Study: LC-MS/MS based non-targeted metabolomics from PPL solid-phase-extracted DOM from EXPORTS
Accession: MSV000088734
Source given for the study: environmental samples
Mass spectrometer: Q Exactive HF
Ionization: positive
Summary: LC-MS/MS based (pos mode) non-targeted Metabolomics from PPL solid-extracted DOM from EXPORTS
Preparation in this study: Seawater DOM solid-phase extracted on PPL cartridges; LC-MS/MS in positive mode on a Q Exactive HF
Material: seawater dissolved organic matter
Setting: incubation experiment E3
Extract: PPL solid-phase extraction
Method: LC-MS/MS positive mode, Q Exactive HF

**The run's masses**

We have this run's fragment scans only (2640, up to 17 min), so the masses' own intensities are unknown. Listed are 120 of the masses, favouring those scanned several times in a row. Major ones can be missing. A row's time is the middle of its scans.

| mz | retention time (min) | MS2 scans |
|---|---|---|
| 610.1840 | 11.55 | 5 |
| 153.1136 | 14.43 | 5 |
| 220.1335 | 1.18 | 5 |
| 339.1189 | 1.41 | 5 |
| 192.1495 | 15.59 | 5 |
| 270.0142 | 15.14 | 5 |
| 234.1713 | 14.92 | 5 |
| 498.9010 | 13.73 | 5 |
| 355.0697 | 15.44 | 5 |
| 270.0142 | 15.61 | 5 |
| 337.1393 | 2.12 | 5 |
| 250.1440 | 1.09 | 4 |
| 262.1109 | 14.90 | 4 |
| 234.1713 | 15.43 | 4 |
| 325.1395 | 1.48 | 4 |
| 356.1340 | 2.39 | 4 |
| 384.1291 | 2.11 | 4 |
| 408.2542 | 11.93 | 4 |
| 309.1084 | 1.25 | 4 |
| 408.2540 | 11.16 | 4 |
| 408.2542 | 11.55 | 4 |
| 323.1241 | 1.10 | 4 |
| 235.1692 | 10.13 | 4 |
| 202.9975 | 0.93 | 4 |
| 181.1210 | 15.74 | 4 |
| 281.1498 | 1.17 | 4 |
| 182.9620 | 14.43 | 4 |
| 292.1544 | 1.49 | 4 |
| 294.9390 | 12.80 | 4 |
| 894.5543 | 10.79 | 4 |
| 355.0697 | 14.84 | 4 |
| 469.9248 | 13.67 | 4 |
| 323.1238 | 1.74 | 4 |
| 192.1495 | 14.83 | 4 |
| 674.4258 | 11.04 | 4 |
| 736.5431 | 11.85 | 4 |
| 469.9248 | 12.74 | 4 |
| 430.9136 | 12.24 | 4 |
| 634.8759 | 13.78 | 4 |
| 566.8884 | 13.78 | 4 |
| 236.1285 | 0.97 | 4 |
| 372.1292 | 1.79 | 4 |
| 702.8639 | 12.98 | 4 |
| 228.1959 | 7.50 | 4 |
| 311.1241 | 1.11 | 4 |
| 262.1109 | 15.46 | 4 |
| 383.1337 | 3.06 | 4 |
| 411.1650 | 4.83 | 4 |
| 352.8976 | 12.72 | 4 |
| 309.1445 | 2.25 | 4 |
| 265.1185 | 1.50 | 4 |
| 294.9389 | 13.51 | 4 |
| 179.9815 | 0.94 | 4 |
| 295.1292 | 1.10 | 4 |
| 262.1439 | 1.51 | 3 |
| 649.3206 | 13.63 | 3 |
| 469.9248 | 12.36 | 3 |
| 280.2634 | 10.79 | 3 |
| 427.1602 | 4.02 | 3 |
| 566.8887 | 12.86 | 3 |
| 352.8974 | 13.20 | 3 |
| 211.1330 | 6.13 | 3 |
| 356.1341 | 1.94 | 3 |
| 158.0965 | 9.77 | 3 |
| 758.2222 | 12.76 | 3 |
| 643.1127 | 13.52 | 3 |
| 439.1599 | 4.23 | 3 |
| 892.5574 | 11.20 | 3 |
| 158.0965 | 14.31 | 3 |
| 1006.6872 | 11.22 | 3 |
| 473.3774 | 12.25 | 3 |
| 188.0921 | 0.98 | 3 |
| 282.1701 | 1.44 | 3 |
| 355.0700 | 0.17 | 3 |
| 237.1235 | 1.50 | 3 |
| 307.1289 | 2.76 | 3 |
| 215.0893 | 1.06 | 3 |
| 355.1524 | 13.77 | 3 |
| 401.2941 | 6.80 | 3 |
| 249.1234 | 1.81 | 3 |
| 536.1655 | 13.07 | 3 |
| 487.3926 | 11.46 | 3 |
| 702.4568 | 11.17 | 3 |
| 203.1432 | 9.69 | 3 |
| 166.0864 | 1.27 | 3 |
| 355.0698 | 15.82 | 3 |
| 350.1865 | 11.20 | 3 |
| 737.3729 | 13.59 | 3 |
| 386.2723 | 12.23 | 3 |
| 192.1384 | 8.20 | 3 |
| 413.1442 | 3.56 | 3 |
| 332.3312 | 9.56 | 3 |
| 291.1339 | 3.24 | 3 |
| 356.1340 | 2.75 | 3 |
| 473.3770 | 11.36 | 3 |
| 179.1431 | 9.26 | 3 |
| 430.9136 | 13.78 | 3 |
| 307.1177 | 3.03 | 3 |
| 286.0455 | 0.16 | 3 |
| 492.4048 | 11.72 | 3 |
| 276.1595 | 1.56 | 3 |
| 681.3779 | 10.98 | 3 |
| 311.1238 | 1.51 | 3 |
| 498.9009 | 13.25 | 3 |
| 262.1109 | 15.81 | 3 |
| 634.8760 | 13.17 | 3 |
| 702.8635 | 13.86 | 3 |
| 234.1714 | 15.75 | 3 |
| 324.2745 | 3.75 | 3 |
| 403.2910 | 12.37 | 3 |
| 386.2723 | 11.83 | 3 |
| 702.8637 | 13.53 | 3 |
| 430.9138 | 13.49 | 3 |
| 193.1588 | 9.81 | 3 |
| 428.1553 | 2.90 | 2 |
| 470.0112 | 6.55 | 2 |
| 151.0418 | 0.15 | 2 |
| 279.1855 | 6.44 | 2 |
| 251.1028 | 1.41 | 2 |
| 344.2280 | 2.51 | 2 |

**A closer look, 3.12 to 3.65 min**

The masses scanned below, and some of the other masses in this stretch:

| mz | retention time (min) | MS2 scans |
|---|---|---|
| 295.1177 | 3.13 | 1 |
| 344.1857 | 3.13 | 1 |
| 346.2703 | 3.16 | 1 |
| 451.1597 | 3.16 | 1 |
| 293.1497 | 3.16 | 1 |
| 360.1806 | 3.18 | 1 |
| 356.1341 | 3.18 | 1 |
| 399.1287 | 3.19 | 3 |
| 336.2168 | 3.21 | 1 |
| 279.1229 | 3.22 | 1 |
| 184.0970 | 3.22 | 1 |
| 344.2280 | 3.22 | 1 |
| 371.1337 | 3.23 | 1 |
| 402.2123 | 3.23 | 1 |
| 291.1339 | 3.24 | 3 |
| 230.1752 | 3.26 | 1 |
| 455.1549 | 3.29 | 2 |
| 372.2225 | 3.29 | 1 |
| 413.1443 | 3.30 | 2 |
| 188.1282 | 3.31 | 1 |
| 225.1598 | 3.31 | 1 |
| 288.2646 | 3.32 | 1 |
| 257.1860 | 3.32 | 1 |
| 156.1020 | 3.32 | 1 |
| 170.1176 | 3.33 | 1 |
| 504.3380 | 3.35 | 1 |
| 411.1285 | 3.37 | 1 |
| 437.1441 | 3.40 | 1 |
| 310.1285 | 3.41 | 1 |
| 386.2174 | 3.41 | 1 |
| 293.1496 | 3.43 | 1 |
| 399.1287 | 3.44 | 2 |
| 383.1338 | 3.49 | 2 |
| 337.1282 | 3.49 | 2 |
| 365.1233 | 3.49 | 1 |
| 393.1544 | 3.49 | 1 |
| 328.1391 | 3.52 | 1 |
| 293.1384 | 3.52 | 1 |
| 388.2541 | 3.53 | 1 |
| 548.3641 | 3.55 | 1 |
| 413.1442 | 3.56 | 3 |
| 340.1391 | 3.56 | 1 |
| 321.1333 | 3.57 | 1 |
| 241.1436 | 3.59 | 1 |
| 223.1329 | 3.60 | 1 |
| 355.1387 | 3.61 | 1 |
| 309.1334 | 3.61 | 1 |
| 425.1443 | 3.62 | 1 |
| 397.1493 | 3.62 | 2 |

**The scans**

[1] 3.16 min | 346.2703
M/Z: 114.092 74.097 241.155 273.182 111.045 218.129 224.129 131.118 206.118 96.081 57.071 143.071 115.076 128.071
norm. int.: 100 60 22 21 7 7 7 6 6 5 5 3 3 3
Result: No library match. Formula candidates: C17H36N3O4+, score 0.54. If C17H36N3O4+: fragment formulas: 273.182 C13H25N2O4+, 131.118 C6H15N2O+, 114.092 C6H12NO+, 111.045 C6H7O2+, 96.081 C6H10N+, 74.097 C4H12N+, 57.071 C4H9+.

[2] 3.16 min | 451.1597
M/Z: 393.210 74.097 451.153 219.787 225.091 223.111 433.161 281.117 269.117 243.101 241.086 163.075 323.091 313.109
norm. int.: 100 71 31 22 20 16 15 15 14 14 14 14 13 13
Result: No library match. No formula scored well. Low-mass fragments fit 74.097 C4H12N+.

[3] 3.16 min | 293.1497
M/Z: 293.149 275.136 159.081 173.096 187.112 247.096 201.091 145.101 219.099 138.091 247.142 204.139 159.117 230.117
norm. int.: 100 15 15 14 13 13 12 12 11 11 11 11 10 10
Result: Ion formula probably C15H21N2O4+.
Annotated peaks: 293.149 C15H21N2O4+ precursor; 247.096 C14H15O4+ loss of CH6N2; 204.139 C13H18NO+ loss of C2H3NO3; 201.091 C13H13O2+ loss of C2H8N2O2; 187.112 C13H15O+; 173.096 C12H13O+; 159.117 C12H15+; 159.081 C11H11O+; 145.101 C11H13+; 138.091 C8H12NO+

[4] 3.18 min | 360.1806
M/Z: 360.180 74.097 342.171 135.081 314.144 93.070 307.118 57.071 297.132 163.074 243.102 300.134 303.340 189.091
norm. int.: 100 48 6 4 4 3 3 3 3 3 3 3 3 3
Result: Likely formula C20H25NO5 ([M+H]+, ion C20H26NO5+).
Ranked candidates for C20H25NO5 [M+H]+: 35% CCN(CC)Cc1c(O)ccc(C(=O)COc2cccc(OC)c2)c1O; 65% not listed
Annotated peaks: 360.180 C20H26NO5+ precursor; 342.171 C20H24NO4+ loss of H2O; 243.102 C15H15O3+; 189.091 C12H13O2+; 135.081 C9H11O+; 93.070 C7H9+; 74.097 C4H12N+; 57.071 C4H9+

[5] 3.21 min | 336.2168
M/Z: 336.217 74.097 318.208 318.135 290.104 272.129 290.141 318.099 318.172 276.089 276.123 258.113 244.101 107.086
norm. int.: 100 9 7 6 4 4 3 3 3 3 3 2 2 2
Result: Ion formula C19H30NO4+; adduct and structure open.

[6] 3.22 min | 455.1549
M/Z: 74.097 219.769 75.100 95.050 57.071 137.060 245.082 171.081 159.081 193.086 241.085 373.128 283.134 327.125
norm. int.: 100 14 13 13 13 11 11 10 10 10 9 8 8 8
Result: Ion formula probably C21H27O11+. Another ion of the same compound would help confirm this. Much of the strong signal is not assigned to this ion.

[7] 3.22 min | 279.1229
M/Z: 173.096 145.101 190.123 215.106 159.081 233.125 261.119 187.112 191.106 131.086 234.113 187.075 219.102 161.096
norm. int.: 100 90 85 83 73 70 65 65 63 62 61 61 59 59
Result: Ion formula C15H19O5+; adduct and structure open. This scan alone may not settle the call.
Annotated peaks: 219.102 C13H15O3+ loss of C2H4O2; 191.106 C12H15O2+ loss of C3H4O3; 187.112 C13H15O+ loss of C2H4O4; 187.075 C12H11O2+ loss of C3H8O3; 173.096 C12H13O+; 161.096 C11H13O+; 159.081 C11H11O+; 145.101 C11H13+; 131.086 C10H11+

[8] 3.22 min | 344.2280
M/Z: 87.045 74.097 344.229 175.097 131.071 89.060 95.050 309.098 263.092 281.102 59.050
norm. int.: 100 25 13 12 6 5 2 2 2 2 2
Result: Ion formula probably C14H34NO8+.
Annotated peaks: 344.229 C14H34NO8+ precursor; 175.097 C8H15O4+; 131.071 C6H11O3+; 89.060 C4H9O2+; 87.045 C4H7O2+

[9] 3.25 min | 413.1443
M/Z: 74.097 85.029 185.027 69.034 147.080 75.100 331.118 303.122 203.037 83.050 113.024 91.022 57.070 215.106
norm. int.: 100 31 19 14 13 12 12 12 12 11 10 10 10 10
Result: Ion formula probably C19H25O10+. Much of the strong signal is not assigned to this ion.

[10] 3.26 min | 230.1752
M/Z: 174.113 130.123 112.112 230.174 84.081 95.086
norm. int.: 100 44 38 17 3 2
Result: [M+H]+ of C12H23NO3, probably Icaridin, CCC(C)OC(=O)N1CCCCC1CCO. Likely class: Piperidines.
Ranked candidates for C12H23NO3 [M+H]+: 81% Icaridin, CCC(C)OC(=O)N1CCCCC1CCO; 19% not listed
Annotated peaks: 230.174 C12H24NO3+ precursor; 174.113 C8H16NO3+ from *OC(=O)N1CCCCC1CCO; 130.123 C7H16NO+ from *N1CCCCC1CCO; 112.112 C7H14N+

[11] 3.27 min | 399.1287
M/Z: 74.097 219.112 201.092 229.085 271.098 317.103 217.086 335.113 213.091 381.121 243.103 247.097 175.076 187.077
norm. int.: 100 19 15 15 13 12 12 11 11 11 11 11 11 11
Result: Ion formula probably C18H23O10+.

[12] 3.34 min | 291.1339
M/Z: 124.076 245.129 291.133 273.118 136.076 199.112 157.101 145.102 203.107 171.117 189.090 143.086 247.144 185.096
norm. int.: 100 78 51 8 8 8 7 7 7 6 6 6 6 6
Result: Likely formula C15H18N2O4 ([M+H]+, ion C15H19N2O4+).
Annotated peaks: 291.133 C15H19N2O4+ precursor; 247.144 C14H19N2O2+ loss of CO2; 245.129 C14H17N2O2+ loss of CH2O2; 203.107 C13H15O2+ loss of C2H4N2O2; 199.112 C14H15O+ loss of CH4N2O3; 185.096 C13H13O+; 171.117 C13H15+; 157.101 C12H13+; 145.102 C11H13+; 143.086 C11H11+; 136.076 C8H10NO+; 124.076 C7H10NO+

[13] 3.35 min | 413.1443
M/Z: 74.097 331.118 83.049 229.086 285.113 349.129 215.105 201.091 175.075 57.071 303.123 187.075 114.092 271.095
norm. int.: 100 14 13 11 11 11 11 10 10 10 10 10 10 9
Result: Ion formula probably C19H25O10+.

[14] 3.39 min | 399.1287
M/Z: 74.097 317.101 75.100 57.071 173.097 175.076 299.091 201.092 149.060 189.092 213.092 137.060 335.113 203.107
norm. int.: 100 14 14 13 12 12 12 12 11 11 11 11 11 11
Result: Ion formula probably C18H23O10+. This scan alone may not settle the call.
Annotated peaks: 335.113 C17H19O7+ loss of CH2O2 + H2O; 299.091 C17H15O5+; 213.092 C14H13O2+; 203.107 C13H15O2+; 201.092 C13H13O2+; 189.092 C12H13O2+; 175.076 C11H11O2+; 173.097 C12H13O+; 149.060 C9H9O2+; 137.060 C8H9O2+; 57.071 C4H9+

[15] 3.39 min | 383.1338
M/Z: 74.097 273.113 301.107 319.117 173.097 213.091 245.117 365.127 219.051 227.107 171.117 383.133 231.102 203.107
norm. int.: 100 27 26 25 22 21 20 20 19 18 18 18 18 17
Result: Likely formula C18H22O9 ([M+H]+, ion C18H23O9+).
Annotated peaks: 383.133 C18H23O9+ precursor; 301.107 C17H17O5+; 273.113 C16H17O4+; 245.117 C15H17O3+; 231.102 C14H15O3+; 227.107 C15H15O2+; 219.051 C8H11O7+; 213.091 C14H13O2+; 203.107 C13H15O2+; 173.097 C12H13O+; 171.117 C13H15+

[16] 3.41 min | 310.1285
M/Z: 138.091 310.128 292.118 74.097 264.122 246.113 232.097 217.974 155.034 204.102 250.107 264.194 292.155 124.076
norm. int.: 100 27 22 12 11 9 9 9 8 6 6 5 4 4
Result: Ion formula C15H20NO6+; adduct and structure open.
Annotated peaks: 310.128 C15H20NO6+ precursor; 292.118 C15H18NO5+ loss of H2O; 250.107 C13H16NO4+ loss of C2H4O2; 246.113 C14H16NO3+ loss of CH2O2 + H2O; 232.097 C13H14NO3+ loss of C2H6O3; 204.102 C12H14NO2+; 155.034 C7H7O4+; 138.091 C8H12NO+; 74.097 C4H12N+

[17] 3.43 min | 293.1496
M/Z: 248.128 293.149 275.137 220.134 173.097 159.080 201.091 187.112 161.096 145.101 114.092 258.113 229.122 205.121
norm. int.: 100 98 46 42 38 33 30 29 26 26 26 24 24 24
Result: Ion formula probably C15H21N2O4+.
Ranked candidates for C15H20N2O4 [M+H]+: 10% Bripiodionen, CC(C)C1OC(=C2C(=O)C(CC(N)=O)N=C2O)C=CC1C; 90% not listed
Annotated peaks: 293.149 C15H21N2O4+ precursor; 258.113 C15H16NO3+ loss of H2O + NH3; 248.128 C14H18NO3+ loss of CH3NO; 220.134 C13H18NO2+ loss of C2H3NO2; 201.091 C13H13O2+ loss of C2H8N2O2; 187.112 C13H15O+; 173.097 C12H13O+; 161.096 C11H13O+; 159.080 C11H11O+; 145.101 C11H13+; 114.092 C6H12NO+

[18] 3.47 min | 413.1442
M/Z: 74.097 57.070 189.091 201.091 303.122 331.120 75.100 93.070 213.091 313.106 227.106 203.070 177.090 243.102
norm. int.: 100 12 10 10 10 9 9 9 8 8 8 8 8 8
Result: Likely formula C19H24O10 ([M+H]+, ion C19H25O10+). Much of the strong signal is not assigned to this ion.

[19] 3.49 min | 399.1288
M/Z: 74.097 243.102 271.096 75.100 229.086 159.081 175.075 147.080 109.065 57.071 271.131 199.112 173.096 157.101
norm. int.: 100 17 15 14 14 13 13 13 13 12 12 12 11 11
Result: Ion formula probably C18H23O10+. This scan alone may not settle the call.
Annotated peaks: 271.096 C16H15O4+; 243.102 C15H15O3+; 229.086 C14H13O3+; 199.112 C14H15O+; 175.075 C11H11O2+; 173.096 C12H13O+; 159.081 C11H11O+; 157.101 C12H13+; 109.065 C7H9O+; 57.071 C4H9+

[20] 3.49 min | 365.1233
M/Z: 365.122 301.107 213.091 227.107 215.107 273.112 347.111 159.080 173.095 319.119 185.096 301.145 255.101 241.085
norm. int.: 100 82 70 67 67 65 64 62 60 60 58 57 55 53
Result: Elutes with scan 15, and the two masses fit one molecule, C18H22O9, as [M+H]+ there and [M+H-H2O]+ here. That would make the ion C18H21O8+.
Annotated peaks: 365.122 C18H21O8+ precursor; 319.119 C17H19O6+ loss of CH2O2; 301.107 C17H17O5+ loss of CH2O2 + H2O; 255.101 C16H15O3+; 227.107 C15H15O2+; 215.107 C14H15O2+; 213.091 C14H13O2+; 185.096 C13H13O+; 159.080 C11H11O+

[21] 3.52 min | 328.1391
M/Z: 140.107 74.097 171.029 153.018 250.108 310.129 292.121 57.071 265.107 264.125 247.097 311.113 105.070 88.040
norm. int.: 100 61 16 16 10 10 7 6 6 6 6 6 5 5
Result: Ion formula C15H22NO7+; adduct and structure open.
Annotated peaks: 311.113 C15H19O7+ loss of NH3; 310.129 C15H20NO6+ loss of H2O; 265.107 C14H17O5+ loss of CH5NO2; 250.108 C13H16NO4+ loss of C2H6O3; 247.097 C14H15O4+; 171.029 C7H7O5+; 153.018 C7H5O4+; 140.107 C8H14NO+; 105.070 C8H9+; 88.040 C3H6NO2+; 74.097 C4H12N+; 57.071 C4H9+

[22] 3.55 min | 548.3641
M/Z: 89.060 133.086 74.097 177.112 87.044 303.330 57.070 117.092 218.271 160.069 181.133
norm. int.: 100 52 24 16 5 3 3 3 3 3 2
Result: Ion formula C24H54NO12+; adduct and structure open. Likely class: Organooxygen compounds.
Annotated peaks: 177.112 C8H17O4+; 133.086 C6H13O3+; 89.060 C4H9O2+; 87.044 C4H7O2+

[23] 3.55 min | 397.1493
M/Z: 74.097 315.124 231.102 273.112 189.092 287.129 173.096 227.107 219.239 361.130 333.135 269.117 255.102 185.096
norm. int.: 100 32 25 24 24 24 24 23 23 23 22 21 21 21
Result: Likely formula C19H24O9 ([M+H]+, ion C19H25O9+).
Annotated peaks: 361.130 C19H21O7+ loss of 2 H2O; 333.135 C18H21O6+ loss of CH2O2 + H2O; 315.124 C18H19O5+; 287.129 C17H19O4+; 273.112 C16H17O4+; 255.102 C16H15O3+; 231.102 C14H15O3+; 227.107 C15H15O2+; 189.092 C12H13O2+; 185.096 C13H13O+; 173.096 C12H13O+

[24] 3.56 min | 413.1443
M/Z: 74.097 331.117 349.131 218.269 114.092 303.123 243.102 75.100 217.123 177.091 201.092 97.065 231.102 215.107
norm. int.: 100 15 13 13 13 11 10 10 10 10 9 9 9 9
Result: Likely formula C19H24O10 ([M+H]+, ion C19H25O10+). Much of the strong signal is not assigned to this ion.

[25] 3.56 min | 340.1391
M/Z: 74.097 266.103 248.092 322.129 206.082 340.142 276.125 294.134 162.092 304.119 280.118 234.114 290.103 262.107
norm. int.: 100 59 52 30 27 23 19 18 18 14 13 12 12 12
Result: Likely formula C16H21NO7 ([M+H]+, ion C16H22NO7+).
Annotated peaks: 340.142 C16H22NO7+ precursor; 322.129 C16H20NO6+ loss of H2O; 304.119 C16H18NO5+ loss of 2 H2O; 294.134 C15H20NO5+ loss of CH2O2; 290.103 C15H16NO5+; 280.118 C14H18NO5+ loss of C2H4O2; 266.103 C13H16NO5+ loss of C3H6O2; 248.092 C13H14NO4+ loss of C3H8O3; 234.114 C13H16NO3+; 206.082 C11H12NO3+; 162.092 C10H12NO+; 74.097 C4H12N+

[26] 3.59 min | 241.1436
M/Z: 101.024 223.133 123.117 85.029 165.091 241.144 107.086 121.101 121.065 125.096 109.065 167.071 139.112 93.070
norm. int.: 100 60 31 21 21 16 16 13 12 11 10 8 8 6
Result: Likely formula C13H20O4 ([M+H]+, ion C13H21O4+).
Annotated peaks: 241.144 C13H21O4+ precursor; 223.133 C13H19O3+ loss of H2O; 167.071 C9H11O3+ loss of C4H10O; 165.091 C10H13O2+ loss of C3H8O2; 139.112 C9H15O+; 125.096 C8H13O+; 123.117 C9H15+; 121.101 C9H13+; 121.065 C8H9O+; 109.065 C7H9O+; 107.086 C8H11+; 101.024 C4H5O3+; 93.070 C7H9+; 85.029 C4H5O2+

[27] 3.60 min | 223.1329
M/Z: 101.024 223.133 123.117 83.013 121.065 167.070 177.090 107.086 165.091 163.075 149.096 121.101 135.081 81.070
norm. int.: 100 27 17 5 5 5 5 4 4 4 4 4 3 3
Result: Comes out with scan 26, and the two masses fit one molecule, C13H20O4, as [M+H]+ there and [M+H-H2O]+ here. So this ion is probably C13H19O3+.
Annotated peaks: 223.133 C13H19O3+ precursor; 167.070 C9H11O3+ loss of C4H8; 165.091 C10H13O2+ loss of C3H6O; 123.117 C9H15+; 121.065 C8H9O+; 107.086 C8H11+; 101.024 C4H5O3+; 83.013 C4H3O2+

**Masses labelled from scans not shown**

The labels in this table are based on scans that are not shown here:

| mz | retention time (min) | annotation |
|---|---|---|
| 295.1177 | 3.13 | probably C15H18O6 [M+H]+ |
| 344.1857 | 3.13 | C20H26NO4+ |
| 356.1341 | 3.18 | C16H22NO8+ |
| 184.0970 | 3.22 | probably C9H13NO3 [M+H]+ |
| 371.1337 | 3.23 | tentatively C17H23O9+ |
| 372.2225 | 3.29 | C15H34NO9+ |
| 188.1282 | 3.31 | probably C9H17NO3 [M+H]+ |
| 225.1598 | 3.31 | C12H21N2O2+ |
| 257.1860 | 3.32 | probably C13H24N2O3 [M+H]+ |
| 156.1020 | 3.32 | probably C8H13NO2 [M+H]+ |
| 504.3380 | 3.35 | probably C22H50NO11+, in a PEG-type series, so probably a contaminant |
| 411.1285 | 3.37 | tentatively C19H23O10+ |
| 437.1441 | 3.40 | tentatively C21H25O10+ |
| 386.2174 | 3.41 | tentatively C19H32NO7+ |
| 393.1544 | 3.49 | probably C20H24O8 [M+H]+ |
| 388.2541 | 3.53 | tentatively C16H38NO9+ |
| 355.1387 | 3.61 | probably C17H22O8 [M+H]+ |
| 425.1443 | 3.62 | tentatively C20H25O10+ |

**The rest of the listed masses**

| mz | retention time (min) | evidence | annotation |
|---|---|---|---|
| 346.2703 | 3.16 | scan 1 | unknown |
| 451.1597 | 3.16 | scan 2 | unknown |
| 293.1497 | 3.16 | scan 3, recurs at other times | tentatively C15H21N2O4+ (perhaps background, or a peak's tail) |
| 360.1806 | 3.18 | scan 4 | probably C20H25NO5 [M+H]+ |
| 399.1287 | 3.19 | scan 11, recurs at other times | tentatively C18H23O10+ (perhaps background, or a peak's tail) |
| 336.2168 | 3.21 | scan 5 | probably C19H30NO4+ |
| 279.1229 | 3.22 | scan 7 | probably C15H19O5+ |
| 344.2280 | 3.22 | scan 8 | tentatively C14H34NO8+ |
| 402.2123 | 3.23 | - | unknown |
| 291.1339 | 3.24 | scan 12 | probably C15H18N2O4 [M+H]+ |
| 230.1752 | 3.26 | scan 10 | likely Icaridin, C12H23NO3 [M+H]+ |
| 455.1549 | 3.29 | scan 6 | tentatively C21H27O11+ (the spectrum may be mixed) |
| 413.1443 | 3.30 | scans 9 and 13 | tentatively C19H25O10+ (the spectrum may be mixed) |
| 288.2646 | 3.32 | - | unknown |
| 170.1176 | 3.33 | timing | probably [M+H-H2O]+ of the molecule that gives 188.1282 (C9H17NO3) |
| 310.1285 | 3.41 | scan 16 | C15H20NO6+ |
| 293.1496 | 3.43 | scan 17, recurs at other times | tentatively C15H21N2O4+ (perhaps background, or a peak's tail) |
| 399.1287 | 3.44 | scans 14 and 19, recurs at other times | tentatively C18H23O10+ (perhaps background, or a peak's tail) |
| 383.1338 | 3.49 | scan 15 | probably C18H22O9 [M+H]+ |
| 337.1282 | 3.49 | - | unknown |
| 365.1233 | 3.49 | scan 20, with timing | probably [M+H-H2O]+ of the molecule that gives 383.1338 (C18H22O9) |
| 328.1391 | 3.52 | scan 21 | C15H22NO7+ |
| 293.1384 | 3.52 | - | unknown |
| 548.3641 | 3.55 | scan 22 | C24H54NO12+, in a PEG-type series, so probably a contaminant |
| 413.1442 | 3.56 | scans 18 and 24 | probably C19H24O10 [M+H]+ (the spectrum may be mixed) |
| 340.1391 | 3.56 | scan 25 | probably C16H21NO7 [M+H]+ |
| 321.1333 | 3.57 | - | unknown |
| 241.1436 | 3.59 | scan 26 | probably C13H20O4 [M+H]+ |
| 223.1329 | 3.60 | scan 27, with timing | probably [M+H-H2O]+ of the molecule that gives 241.1436 (C13H20O4) |
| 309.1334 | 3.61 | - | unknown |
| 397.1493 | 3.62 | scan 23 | probably C19H24O9 [M+H]+ |

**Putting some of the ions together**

- At 3.31 min, 2 masses probably come from one molecule, C9H17NO3: 188.1282 [M+H]+ and 170.1176 [M+H-H2O]+.
- At 3.49 min, 2 masses probably come from one molecule, C18H22O9: 383.1338 [M+H]+ and 365.1233 [M+H-H2O]+.
- At 3.59 min, 2 masses probably come from one molecule, C13H20O4: 241.1436 [M+H]+ and 223.1329 [M+H-H2O]+.